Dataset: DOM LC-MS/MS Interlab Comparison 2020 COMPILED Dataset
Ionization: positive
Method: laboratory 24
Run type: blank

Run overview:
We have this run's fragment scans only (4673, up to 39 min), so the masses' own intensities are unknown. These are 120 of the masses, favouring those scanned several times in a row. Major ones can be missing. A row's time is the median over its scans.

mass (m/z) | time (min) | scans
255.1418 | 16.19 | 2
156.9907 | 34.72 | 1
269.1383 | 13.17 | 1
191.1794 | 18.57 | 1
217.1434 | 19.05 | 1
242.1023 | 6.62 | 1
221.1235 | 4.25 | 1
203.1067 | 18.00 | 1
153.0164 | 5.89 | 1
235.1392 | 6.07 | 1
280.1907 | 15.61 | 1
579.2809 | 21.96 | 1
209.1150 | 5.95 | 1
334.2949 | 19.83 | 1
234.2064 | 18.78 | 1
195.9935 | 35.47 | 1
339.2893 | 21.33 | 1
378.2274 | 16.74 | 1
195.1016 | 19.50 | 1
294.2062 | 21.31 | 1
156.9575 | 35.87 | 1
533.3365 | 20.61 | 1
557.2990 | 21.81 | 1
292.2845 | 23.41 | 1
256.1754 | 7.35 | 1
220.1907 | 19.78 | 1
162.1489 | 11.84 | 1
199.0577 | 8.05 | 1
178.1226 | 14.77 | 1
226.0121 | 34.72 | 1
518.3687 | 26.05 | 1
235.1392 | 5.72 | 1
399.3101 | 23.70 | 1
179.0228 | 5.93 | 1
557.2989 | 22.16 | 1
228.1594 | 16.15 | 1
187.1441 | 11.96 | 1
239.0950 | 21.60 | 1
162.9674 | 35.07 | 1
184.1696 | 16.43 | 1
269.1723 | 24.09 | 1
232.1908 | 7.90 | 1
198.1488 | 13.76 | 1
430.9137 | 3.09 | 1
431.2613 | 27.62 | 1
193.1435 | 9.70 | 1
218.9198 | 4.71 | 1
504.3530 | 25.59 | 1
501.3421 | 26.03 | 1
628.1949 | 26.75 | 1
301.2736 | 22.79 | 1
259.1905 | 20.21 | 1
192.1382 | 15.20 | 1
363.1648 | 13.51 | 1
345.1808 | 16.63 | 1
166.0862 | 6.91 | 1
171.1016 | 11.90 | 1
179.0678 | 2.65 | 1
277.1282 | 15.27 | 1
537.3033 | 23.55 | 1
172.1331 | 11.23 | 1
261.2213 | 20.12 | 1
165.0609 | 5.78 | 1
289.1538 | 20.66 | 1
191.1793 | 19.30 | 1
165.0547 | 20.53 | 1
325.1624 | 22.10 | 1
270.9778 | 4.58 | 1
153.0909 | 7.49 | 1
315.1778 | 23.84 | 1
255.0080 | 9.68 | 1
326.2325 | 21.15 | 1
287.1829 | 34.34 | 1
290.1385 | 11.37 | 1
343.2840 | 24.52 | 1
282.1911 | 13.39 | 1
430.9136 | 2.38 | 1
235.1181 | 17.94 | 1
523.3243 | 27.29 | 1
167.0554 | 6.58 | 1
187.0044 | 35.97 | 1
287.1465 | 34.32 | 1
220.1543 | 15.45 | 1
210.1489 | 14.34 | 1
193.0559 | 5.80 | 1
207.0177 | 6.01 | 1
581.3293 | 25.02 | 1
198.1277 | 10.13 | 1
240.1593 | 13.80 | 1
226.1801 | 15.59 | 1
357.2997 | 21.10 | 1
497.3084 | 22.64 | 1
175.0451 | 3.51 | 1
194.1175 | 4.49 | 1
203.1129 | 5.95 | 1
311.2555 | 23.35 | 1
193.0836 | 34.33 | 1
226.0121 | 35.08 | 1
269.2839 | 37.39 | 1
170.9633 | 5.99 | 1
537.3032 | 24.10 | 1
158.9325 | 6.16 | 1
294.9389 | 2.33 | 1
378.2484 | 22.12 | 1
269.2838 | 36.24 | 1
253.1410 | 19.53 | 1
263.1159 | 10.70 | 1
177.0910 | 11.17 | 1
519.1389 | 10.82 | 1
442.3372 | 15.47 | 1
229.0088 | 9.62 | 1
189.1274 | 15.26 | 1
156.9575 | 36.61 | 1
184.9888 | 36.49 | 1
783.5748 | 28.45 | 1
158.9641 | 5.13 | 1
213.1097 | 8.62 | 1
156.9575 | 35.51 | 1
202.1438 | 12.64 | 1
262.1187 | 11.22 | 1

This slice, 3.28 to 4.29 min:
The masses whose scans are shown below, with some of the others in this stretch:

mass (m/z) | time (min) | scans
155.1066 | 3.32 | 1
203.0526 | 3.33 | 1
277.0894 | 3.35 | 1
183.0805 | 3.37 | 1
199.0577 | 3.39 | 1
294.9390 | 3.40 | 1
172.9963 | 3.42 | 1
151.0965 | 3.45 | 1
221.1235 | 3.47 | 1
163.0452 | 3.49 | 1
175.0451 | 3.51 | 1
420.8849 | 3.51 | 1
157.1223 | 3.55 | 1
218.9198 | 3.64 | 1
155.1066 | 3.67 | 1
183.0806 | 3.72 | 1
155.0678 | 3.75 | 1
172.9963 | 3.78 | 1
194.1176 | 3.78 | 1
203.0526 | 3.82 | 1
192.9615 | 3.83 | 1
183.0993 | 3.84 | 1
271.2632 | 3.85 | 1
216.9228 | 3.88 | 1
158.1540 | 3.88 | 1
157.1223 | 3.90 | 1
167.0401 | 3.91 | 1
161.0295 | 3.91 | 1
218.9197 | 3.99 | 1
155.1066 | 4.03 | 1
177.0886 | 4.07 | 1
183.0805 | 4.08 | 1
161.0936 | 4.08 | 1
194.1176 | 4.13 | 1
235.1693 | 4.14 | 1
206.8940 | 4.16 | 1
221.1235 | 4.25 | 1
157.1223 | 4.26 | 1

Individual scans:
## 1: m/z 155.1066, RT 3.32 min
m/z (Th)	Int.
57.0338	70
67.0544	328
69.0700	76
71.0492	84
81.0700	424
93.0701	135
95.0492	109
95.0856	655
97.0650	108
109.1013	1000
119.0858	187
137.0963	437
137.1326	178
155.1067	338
Ion C9H15O2+, likely [M+H]+ of C9H14O2; structure open.
Annotated peaks: 155.1067: C9H15O2+ (precursor) | 137.0963: C9H13O+ | 119.0858: C9H11+ | 109.1013: C8H13+ | 97.0650: C6H9O+ | 95.0856: C7H11+ | 95.0492: C6H7O+ | 93.0701: C7H9+ | 81.0700: C6H9+ | 71.0492: C4H7O+ | 69.0700: C5H9+ | 67.0544: C5H7+ | 57.0338: C3H5O+
Chance of each structure for C9H14O2 [M+H]+: 5-pent-1-enyloxolan-2-one, CCCC=CC1CCC(=O)O1, p=0.18 | other, p=0.82

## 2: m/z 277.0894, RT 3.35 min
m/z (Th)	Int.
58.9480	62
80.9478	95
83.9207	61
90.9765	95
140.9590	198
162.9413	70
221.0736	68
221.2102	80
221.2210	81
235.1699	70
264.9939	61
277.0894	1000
Ion formula C9H18NaO8+; adduct and structure open. Another ion of the same compound would help confirm this.

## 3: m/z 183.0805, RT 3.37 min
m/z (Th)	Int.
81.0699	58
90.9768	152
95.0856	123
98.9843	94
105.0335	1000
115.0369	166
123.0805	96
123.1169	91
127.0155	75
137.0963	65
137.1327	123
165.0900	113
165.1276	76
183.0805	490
Ion C13H11O+, likely [M+H]+ of C13H10O; structure open. Class: Benzene and substituted derivatives.
Annotated peaks: 183.0805: C13H11O+ (precursor) | 105.0335: C7H5O+
Chance of each structure for C13H10O [M+H]+: Benzophenone, O=C(c1ccccc1)c1ccccc1, p=0.28 | 1-phenylhepta-3,5-diyn-1-one, CC#CC#CCC(=O)c1ccccc1, p=0.04 | other, p=0.68

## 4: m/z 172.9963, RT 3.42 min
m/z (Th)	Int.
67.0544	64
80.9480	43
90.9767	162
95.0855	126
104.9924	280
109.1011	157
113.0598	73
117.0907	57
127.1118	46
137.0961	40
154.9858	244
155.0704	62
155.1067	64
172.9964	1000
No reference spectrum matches. Formula: undetermined. Precursor loses H2O to 154.9858.

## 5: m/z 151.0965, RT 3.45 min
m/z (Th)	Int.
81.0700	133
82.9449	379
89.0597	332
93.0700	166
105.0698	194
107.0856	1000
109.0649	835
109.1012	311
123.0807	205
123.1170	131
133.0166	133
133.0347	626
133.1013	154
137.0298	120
Ion C6H15O4+, likely [M+H]+ of C6H14O4; structure open. Much of the strong signal is not assigned to this ion.

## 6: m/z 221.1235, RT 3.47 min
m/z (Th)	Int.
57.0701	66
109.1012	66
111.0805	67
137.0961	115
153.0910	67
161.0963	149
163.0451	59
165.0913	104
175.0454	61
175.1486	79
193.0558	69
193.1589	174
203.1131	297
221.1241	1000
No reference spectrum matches. Formula: undetermined. Precursor loses H2O to 203.1131.

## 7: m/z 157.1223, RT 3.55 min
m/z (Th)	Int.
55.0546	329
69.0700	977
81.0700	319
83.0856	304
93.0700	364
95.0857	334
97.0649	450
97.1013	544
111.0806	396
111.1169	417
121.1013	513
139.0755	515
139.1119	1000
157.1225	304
Ion C9H17O2+, likely [M+H]+ of C9H16O2; structure open. Class: Lactones.
Annotated peaks: 157.1225: C9H17O2+ (precursor) | 139.1119: C9H15O+ | 121.1013: C9H13+ | 111.1169: C8H15+ | 111.0806: C7H11O+ | 97.1013: C7H13+ | 97.0649: C6H9O+ | 95.0857: C7H11+ | 93.0700: C7H9+ | 83.0856: C6H11+ | 81.0700: C6H9+ | 69.0700: C5H9+ | 55.0546: C4H7+
Chance of each structure for C9H16O2 [M+H]+: Hept-trans-2-en-1-yl acetate, CCCCC=CCOC(C)=O, p=0.03 | hex-2-en-1-yl propanoate, CCCC=CCOC(=O)CC, p=0.03 | Delta-nonalactone, CCCCC1CCCC(=O)O1, p=0.03 | Allyl hexanoate, C=CCOC(=O)CCCCC, p=0.03 | other, p=0.88

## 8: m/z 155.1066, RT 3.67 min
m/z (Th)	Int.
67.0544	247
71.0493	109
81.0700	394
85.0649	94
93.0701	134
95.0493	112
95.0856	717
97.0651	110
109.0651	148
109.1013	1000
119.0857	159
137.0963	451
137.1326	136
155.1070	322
Ion C9H15O2+, likely [M+H]+ of C9H14O2; structure open.
Annotated peaks: 155.1070: C9H15O2+ (precursor) | 137.0963: C9H13O+ | 119.0857: C9H11+ | 109.1013: C8H13+ | 109.0651: C7H9O+ | 97.0651: C6H9O+ | 95.0856: C7H11+ | 95.0493: C6H7O+ | 93.0701: C7H9+ | 85.0649: C5H9O+ | 81.0700: C6H9+ | 71.0493: C4H7O+ | 67.0544: C5H7+
Chance of each structure for C9H14O2 [M+H]+: 5-pent-1-enyloxolan-2-one, CCCC=CC1CCC(=O)O1, p=0.18 | other, p=0.82

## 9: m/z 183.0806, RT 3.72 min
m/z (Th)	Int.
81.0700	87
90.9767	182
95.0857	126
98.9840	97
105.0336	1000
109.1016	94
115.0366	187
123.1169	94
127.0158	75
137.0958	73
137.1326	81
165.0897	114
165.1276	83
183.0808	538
Ion C13H11O+, likely [M+H]+ of C13H10O; structure open.
Annotated peaks: 183.0808: C13H11O+ (precursor) | 105.0336: C7H5O+
Chance of each structure for C13H10O [M+H]+: Benzophenone, O=C(c1ccccc1)c1ccccc1, p=0.27 | 1-phenylhepta-3,5-diyn-1-one, CC#CC#CCC(=O)c1ccccc1, p=0.04 | other, p=0.69

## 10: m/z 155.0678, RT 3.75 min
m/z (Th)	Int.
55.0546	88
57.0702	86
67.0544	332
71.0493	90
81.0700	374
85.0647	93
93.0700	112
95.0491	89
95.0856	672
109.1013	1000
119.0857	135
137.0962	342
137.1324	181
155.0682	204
Best ion formula, uncertain: C6H12NaO3+. Much of the strong signal is not assigned to this ion.

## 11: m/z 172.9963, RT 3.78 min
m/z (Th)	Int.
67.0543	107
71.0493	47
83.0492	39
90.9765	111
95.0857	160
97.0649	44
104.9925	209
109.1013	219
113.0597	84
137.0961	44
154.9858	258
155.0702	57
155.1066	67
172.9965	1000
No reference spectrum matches. Formula: undetermined. Precursor loses H2O to 154.9858.

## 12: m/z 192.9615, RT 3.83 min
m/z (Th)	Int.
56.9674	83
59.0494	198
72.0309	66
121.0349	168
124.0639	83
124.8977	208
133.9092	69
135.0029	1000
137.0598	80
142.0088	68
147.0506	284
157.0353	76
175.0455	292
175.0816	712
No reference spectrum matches. Formula: undetermined.

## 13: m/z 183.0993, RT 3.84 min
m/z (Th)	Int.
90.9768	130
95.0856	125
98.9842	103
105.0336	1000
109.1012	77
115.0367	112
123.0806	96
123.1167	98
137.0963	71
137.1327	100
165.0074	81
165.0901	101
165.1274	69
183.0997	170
Best ion formula, uncertain: C8H16NaO3+.

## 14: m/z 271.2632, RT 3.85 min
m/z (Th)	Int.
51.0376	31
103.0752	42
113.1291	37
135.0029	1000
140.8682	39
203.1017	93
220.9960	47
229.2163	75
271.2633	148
Ion C17H35O2+, likely [M+H]+ of C17H34O2; structure open. Much of the strong signal is not assigned to this ion.

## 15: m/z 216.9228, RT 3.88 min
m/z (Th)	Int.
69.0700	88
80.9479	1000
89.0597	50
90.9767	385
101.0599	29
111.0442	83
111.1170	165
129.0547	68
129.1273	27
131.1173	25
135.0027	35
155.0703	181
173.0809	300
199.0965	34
Likely salt cluster ion: C2H2O4ClNa4+.

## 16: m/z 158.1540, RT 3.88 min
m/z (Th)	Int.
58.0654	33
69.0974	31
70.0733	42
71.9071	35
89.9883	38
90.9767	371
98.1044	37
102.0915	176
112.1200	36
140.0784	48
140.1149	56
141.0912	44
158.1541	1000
Best ion formula, uncertain: C9H20NO+.

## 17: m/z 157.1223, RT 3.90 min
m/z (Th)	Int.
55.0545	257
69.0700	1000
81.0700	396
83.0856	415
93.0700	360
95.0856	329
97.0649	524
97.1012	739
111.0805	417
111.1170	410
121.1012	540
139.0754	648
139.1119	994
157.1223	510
Ion C9H17O2+, likely [M+H]+ of C9H16O2; structure open. Class: Lactones.
Annotated peaks: 157.1223: C9H17O2+ (precursor) | 139.1119: C9H15O+ | 121.1012: C9H13+ | 111.1170: C8H15+ | 111.0805: C7H11O+ | 97.1012: C7H13+ | 97.0649: C6H9O+ | 95.0856: C7H11+ | 93.0700: C7H9+ | 83.0856: C6H11+ | 81.0700: C6H9+ | 69.0700: C5H9+ | 55.0545: C4H7+
Chance of each structure for C9H16O2 [M+H]+: Hept-trans-2-en-1-yl acetate, CCCCC=CCOC(C)=O, p=0.03 | hex-2-en-1-yl propanoate, CCCC=CCOC(=O)CC, p=0.03 | Delta-nonalactone, CCCCC1CCCC(=O)O1, p=0.03 | Allyl hexanoate, C=CCOC(=O)CCCCC, p=0.03 | other, p=0.88

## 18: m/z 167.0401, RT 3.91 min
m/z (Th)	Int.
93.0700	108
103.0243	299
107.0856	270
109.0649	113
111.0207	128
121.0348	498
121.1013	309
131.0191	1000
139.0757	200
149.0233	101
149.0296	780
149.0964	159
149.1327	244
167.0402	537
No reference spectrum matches. Formula: undetermined. Precursor loses H2O to 149.0296, 2 H2O to 131.0191, CH2O2 to 121.0348, CH2O2 + H2O to 103.0243. Low-mass fragments fit 93.0700 C7H9+.

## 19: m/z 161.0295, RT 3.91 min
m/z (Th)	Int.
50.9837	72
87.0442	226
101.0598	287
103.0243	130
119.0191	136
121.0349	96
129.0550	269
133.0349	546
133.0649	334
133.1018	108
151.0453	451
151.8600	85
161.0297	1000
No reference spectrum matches. Formula: undetermined. Precursor loses CO to 133.0349, C2H2O to 119.0191.

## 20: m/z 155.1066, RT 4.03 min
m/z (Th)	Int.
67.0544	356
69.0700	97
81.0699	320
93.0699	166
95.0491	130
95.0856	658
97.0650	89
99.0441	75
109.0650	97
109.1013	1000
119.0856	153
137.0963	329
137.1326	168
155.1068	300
Ion C9H15O2+, likely [M+H]+ of C9H14O2; structure open.
Annotated peaks: 155.1068: C9H15O2+ (precursor) | 137.0963: C9H13O+ | 119.0856: C9H11+ | 109.1013: C8H13+ | 109.0650: C7H9O+ | 99.0441: C5H7O2+ | 97.0650: C6H9O+ | 95.0856: C7H11+ | 95.0491: C6H7O+ | 93.0699: C7H9+ | 81.0699: C6H9+ | 69.0700: C5H9+ | 67.0544: C5H7+
Chance of each structure for C9H14O2 [M+H]+: 5-pent-1-enyloxolan-2-one, CCCC=CC1CCC(=O)O1, p=0.18 | other, p=0.82

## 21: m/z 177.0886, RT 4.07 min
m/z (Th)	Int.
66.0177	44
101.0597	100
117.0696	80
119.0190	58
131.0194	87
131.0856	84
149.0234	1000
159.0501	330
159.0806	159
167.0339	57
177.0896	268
Ion formula C9H14NaO2+; adduct and structure open. Another ion of the same compound would help confirm this.

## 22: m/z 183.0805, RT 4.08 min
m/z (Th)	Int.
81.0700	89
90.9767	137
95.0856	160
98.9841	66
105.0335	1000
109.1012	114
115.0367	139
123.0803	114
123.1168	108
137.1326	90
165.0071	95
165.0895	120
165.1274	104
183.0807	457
Ion C13H11O+, likely [M+H]+ of C13H10O; structure open. Class: Benzene and substituted derivatives.
Annotated peaks: 183.0807: C13H11O+ (precursor) | 105.0335: C7H5O+
Chance of each structure for C13H10O [M+H]+: Benzophenone, O=C(c1ccccc1)c1ccccc1, p=0.27 | 1-phenylhepta-3,5-diyn-1-one, CC#CC#CCC(=O)c1ccccc1, p=0.04 | other, p=0.69

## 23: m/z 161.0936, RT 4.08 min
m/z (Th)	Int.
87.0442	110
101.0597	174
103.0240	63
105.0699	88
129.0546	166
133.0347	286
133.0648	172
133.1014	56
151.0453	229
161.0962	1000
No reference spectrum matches. Formula: undetermined. Low-mass fragments fit 129.0546 C6H9O3+, 105.0699 C8H9+, 101.0597 C5H9O2+, 87.0442 C4H7O2+.

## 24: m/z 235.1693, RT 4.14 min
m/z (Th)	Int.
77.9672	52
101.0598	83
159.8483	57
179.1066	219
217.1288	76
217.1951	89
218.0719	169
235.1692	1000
Best ion formula, uncertain: C15H23O2+.

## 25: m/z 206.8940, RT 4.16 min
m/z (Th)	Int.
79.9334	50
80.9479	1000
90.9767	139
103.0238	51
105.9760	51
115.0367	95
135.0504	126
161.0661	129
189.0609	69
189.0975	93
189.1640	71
Likely salt cluster ion: CHO2Cl2Na4+.

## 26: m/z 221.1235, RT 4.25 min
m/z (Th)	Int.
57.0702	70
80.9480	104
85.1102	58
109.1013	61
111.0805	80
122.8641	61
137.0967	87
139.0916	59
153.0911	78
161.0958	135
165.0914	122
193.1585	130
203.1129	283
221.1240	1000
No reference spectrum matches. Formula: undetermined. Precursor loses H2O to 203.1129.

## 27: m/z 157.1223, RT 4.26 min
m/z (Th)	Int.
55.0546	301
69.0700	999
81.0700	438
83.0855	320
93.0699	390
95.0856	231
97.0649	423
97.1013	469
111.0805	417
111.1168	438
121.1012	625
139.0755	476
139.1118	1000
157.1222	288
Ion C9H17O2+, likely [M+H]+ of C9H16O2; structure open. Class: Lactones.
Annotated peaks: 157.1222: C9H17O2+ (precursor) | 139.1118: C9H15O+ | 121.1012: C9H13+ | 111.1168: C8H15+ | 111.0805: C7H11O+ | 97.1013: C7H13+ | 97.0649: C6H9O+ | 95.0856: C7H11+ | 93.0699: C7H9+ | 83.0855: C6H11+ | 81.0700: C6H9+ | 69.0700: C5H9+ | 55.0546: C4H7+
Chance of each structure for C9H16O2 [M+H]+: Hept-trans-2-en-1-yl acetate, CCCCC=CCOC(C)=O, p=0.03 | hex-2-en-1-yl propanoate, CCCC=CCOC(=O)CC, p=0.03 | Delta-nonalactone, CCCCC1CCCC(=O)O1, p=0.03 | Allyl hexanoate, C=CCOC(=O)CCCCC, p=0.03 | other, p=0.88

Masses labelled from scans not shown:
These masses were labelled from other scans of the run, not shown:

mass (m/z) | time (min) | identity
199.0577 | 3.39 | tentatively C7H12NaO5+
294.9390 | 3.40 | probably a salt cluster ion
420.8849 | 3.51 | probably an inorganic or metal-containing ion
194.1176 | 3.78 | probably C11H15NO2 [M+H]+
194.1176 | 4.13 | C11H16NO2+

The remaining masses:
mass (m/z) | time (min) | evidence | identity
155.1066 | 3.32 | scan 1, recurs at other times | probably C9H14O2 [M+H]+ (perhaps background, or a peak's tail)
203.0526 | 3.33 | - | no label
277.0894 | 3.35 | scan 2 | probably C9H18NaO8+
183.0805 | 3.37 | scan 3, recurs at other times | probably C13H10O [M+H]+ (perhaps background, or a peak's tail)
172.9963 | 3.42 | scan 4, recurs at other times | no label (perhaps background, or a peak's tail)
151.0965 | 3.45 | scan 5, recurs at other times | probably C6H14O4 [M+H]+ (the spectrum may be mixed) (perhaps background, or a peak's tail)
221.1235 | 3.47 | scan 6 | no label
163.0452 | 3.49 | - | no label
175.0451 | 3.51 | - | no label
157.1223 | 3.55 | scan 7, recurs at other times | probably C9H16O2 [M+H]+ (perhaps background, or a peak's tail)
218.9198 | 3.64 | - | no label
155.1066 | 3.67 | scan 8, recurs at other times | probably C9H14O2 [M+H]+ (perhaps background, or a peak's tail)
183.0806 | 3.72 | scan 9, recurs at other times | probably C13H10O [M+H]+ (perhaps background, or a peak's tail)
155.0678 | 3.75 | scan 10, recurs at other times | tentatively C6H12NaO3+ (the spectrum may be mixed) (perhaps background, or a peak's tail)
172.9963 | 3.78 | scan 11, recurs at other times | no label (perhaps background, or a peak's tail)
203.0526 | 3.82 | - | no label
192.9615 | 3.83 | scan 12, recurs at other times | no label (perhaps background, or a peak's tail)
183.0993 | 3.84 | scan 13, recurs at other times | tentatively C8H16NaO3+ (perhaps background, or a peak's tail)
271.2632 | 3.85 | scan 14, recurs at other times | probably C17H34O2 [M+H]+ (the spectrum may be mixed) (perhaps background, or a peak's tail)
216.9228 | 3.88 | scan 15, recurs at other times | probably a salt cluster ion (perhaps background, or a peak's tail)
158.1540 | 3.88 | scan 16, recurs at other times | tentatively C9H20NO+ (perhaps background, or a peak's tail)
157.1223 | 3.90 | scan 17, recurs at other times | probably C9H16O2 [M+H]+ (perhaps background, or a peak's tail)
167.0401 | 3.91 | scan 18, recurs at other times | no label (perhaps background, or a peak's tail)
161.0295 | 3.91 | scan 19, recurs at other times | no label (perhaps background, or a peak's tail)
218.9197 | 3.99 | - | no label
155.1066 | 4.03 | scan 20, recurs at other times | probably C9H14O2 [M+H]+ (perhaps background, or a peak's tail)
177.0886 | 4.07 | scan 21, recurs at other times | probably C9H14NaO2+ (perhaps background, or a peak's tail)
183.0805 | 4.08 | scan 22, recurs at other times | probably C13H10O [M+H]+ (perhaps background, or a peak's tail)
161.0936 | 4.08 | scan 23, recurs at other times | no label (perhaps background, or a peak's tail)
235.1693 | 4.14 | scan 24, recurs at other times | tentatively C15H23O2+ (perhaps background, or a peak's tail)
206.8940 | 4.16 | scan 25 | probably a salt cluster ion
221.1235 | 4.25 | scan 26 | no label
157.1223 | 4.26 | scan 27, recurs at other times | probably C9H16O2 [M+H]+ (perhaps background, or a peak's tail)